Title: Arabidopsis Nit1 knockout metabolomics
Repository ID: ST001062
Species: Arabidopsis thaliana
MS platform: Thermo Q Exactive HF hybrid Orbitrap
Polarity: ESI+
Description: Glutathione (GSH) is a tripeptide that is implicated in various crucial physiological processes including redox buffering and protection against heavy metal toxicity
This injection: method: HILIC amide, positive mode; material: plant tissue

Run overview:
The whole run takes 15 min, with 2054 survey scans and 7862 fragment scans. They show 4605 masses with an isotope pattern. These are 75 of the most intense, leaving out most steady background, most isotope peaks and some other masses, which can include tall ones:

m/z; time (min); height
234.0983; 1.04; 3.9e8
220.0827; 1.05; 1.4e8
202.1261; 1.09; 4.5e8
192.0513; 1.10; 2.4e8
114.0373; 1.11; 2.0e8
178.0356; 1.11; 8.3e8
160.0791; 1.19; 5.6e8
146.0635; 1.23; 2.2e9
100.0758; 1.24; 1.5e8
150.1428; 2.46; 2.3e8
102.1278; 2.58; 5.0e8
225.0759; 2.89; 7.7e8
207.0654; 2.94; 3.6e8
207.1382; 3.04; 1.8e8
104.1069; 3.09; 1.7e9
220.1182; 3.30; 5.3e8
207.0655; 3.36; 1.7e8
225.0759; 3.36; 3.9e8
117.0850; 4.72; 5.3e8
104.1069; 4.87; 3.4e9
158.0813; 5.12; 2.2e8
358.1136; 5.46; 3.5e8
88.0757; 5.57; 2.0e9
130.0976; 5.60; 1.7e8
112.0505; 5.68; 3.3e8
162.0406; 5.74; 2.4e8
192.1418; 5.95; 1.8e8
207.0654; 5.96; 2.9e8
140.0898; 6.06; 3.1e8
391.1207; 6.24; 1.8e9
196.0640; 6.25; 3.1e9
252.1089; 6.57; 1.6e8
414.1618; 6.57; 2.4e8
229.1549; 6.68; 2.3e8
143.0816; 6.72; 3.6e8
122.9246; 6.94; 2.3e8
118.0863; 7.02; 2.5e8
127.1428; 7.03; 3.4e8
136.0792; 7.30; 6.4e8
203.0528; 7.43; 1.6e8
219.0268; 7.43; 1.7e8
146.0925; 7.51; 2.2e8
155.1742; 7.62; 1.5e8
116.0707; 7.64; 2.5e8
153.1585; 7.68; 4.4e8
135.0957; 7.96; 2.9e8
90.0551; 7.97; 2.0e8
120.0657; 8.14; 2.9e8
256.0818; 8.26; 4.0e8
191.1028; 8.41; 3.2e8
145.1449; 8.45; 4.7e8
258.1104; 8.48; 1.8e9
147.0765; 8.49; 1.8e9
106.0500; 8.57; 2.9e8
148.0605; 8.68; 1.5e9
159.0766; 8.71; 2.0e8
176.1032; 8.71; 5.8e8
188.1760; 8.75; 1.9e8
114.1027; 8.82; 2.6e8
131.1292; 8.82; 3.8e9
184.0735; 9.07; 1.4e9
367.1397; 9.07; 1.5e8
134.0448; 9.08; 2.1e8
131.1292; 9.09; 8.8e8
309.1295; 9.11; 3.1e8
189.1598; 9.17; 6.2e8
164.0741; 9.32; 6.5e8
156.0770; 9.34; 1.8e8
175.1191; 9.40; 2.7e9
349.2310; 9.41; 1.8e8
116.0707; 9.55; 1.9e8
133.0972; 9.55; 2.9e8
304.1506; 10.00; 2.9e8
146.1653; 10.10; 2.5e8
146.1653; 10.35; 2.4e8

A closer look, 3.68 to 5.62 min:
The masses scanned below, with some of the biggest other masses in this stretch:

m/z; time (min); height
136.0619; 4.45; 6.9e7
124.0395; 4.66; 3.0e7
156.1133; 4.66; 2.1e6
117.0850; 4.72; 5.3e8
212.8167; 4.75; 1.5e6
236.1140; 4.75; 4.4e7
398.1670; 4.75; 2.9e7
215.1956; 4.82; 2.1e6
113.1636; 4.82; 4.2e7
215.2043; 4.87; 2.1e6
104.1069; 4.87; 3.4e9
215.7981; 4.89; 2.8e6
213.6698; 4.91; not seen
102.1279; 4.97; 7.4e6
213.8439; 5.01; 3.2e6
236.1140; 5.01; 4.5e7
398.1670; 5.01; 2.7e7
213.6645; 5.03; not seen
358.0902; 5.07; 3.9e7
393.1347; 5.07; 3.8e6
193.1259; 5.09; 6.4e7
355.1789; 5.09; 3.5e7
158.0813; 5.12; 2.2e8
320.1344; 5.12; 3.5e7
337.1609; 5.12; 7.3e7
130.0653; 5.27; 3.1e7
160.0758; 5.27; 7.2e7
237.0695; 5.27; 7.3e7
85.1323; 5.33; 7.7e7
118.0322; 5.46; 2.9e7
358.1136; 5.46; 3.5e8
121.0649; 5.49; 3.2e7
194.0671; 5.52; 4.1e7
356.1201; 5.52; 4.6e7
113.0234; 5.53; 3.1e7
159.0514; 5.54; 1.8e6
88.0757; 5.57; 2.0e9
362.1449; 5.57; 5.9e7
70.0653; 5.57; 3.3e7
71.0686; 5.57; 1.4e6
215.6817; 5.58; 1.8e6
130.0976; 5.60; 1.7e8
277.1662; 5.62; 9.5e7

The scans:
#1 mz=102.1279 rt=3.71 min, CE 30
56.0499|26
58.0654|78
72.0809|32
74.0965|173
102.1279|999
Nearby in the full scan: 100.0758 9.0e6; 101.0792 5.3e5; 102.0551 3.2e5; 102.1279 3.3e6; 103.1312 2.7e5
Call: C6H16N+; most likely C6H15N as [M+H]+. No structure assigned. Confidence 0.92. Class: Organonitrogen compounds.
Assigned peaks:
102.1279 precursor
74.0965 C4H12N+ (loss of C2H4)
72.0809 C4H10N+ (loss of C2H6)
58.0654 C3H8N+ (loss of C3H8)
Candidates for C6H15N [M+H]+, with the chance of each:
0.45 Triethylamine, CCN(CC)CC
0.55 something else

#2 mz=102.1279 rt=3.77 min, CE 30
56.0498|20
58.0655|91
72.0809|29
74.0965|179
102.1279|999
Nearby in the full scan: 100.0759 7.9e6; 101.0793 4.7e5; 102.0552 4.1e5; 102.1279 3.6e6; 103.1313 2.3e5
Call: C6H16N+; most likely C6H15N as [M+H]+. No structure assigned. Confidence 0.92. Class: Organonitrogen compounds.
Assigned peaks:
102.1279 precursor
74.0965 C4H12N+ (loss of C2H4)
72.0809 C4H10N+ (loss of C2H6)
58.0655 C3H8N+ (loss of C3H8)
Candidates for C6H15N [M+H]+, with the chance of each:
0.45 Triethylamine, CCN(CC)CC
0.55 something else

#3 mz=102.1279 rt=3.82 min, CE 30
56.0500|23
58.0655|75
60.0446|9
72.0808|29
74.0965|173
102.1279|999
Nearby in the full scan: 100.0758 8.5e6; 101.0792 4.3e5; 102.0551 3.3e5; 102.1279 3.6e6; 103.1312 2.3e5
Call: C6H16N+; most likely C6H15N as [M+H]+. No structure assigned. Confidence 0.92. Class: Organonitrogen compounds.
Assigned peaks:
102.1279 precursor
74.0965 C4H12N+ (loss of C2H4)
72.0808 C4H10N+ (loss of C2H6)
58.0655 C3H8N+ (loss of C3H8)
Candidates for C6H15N [M+H]+, with the chance of each:
0.45 Triethylamine, CCN(CC)CC
0.55 something else

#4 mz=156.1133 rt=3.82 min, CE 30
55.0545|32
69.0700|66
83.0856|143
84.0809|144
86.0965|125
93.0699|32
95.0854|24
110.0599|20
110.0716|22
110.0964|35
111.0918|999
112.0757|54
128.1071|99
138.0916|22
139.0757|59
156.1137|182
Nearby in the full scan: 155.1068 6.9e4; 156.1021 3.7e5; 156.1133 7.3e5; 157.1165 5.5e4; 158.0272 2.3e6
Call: C7H14N3O+; most likely C7H13N3O as [M+H]+. No structure assigned. Confidence 0.71. Class: Carboxylic acids and derivatives.
Assigned peaks:
156.1137 precursor
112.0757 C6H10NO+ (loss of CH4N2)
111.0918 C6H11N2+ (loss of CH3NO)
86.0965 C5H12N+ (loss of C2H2N2O)
84.0809 C5H10N+ (loss of C2H4N2O)
83.0856 C6H11+ (loss of CH3N3O)
69.0700 C5H9+ (loss of C2H5N3O)

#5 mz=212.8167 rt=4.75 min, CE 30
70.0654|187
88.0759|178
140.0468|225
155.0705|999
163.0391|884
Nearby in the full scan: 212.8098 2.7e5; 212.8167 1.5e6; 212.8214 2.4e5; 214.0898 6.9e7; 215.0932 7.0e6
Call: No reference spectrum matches. No formula scored well.

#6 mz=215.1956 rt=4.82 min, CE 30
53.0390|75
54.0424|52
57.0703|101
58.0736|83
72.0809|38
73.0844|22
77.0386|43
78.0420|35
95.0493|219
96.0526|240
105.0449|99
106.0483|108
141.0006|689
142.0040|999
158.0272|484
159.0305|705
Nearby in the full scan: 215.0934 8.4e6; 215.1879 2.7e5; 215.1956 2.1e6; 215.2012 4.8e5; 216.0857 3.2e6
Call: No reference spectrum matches. No formula scored well. The spectrum may be mixed.

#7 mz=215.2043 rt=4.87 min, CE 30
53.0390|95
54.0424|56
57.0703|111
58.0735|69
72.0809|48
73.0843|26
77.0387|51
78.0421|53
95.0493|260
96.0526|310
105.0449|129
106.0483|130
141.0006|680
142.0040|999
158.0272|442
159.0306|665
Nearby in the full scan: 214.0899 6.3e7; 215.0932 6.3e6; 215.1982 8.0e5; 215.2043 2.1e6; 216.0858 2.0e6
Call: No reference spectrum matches. No formula scored well. The spectrum may be mixed.

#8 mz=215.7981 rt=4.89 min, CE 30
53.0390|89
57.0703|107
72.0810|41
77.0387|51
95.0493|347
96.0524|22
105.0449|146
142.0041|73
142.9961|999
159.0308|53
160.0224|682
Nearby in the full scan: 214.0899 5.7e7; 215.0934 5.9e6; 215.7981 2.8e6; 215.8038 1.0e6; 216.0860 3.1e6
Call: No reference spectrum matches. No formula scored well. The spectrum may be mixed.

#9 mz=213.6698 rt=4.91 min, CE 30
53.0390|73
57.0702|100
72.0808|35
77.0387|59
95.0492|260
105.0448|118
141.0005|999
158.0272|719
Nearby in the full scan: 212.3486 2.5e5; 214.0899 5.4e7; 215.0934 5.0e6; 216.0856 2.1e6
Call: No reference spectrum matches. No formula scored well.

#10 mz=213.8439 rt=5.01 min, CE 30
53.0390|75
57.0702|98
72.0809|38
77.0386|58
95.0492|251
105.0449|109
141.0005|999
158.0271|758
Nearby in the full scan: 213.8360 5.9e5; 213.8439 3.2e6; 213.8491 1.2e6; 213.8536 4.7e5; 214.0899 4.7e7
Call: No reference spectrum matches. No formula scored well. The spectrum may be mixed.

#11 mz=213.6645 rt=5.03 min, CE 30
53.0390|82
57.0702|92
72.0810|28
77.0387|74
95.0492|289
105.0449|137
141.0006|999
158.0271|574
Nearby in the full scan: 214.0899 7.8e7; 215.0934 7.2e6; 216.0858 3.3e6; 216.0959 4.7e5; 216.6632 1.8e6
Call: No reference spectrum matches. No formula scored well.

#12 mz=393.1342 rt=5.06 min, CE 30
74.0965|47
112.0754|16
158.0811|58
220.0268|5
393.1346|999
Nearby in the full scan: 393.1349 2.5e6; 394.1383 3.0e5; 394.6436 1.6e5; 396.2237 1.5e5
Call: Best ion formula, uncertain: C15H30KO7S+. This ion alone may not settle the call.

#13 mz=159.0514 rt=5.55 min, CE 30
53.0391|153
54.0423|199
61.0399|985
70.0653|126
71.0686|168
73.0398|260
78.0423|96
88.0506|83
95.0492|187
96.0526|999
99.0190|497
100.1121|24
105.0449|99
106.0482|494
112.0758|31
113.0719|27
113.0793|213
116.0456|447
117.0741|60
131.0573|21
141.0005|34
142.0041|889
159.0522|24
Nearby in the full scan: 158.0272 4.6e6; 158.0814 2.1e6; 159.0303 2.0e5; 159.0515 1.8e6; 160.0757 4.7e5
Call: Ion formula C4H7N4O3+; adduct and structure open.

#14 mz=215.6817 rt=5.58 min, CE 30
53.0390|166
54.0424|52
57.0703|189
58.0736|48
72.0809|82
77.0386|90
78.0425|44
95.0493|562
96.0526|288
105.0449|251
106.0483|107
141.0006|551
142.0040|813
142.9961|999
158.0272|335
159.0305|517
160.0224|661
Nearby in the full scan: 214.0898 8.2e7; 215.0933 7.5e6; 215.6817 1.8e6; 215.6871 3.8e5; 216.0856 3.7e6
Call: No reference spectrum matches. No formula scored well. The spectrum may be mixed.

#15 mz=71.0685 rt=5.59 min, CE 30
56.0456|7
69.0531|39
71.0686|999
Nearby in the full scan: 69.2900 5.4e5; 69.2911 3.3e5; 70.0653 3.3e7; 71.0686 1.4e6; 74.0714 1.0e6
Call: Ion formula C4H8N+; adduct and structure open. The selected precursor is its M+1 isotope peak.

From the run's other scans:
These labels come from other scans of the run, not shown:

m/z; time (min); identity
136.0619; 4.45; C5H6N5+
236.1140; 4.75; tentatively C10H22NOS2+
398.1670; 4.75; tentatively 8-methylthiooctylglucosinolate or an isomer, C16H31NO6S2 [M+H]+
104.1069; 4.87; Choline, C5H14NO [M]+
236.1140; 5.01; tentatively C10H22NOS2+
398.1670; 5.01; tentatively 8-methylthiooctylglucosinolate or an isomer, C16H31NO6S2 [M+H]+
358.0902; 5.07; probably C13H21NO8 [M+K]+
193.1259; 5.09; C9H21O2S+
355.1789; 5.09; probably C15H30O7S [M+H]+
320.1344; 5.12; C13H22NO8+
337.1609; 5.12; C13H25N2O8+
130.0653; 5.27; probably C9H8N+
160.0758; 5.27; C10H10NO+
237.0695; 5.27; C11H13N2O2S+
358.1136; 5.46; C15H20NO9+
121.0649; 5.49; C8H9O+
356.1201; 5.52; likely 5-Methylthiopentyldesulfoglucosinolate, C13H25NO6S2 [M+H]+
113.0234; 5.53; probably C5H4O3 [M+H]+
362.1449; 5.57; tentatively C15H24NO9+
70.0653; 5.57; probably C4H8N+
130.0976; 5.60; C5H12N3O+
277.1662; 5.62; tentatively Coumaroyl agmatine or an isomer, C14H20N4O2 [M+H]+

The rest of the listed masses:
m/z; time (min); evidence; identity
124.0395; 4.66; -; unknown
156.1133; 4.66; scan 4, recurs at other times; probably C7H13N3O [M+H]+ (perhaps background, or a peak's tail)
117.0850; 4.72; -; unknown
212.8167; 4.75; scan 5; unknown
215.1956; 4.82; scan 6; unknown
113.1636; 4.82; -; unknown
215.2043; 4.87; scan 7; unknown
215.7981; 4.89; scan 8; unknown
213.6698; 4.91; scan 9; unknown
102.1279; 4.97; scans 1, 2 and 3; probably C6H15N [M+H]+
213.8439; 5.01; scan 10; unknown
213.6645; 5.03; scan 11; unknown
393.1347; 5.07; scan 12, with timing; probably [M+K]+ of the molecule that gives 355.1789 (C15H30O7S)
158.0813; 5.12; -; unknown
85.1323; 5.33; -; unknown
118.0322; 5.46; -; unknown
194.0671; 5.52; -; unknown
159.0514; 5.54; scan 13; probably C4H7N4O3+
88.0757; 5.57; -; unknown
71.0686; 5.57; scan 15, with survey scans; probably an isotope peak of 70.0653
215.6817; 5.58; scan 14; unknown

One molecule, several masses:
- At 5.09 min, 2 masses probably come from one molecule, C15H30O7S: 355.1789 [M+H]+ and 393.1347 [M+K]+.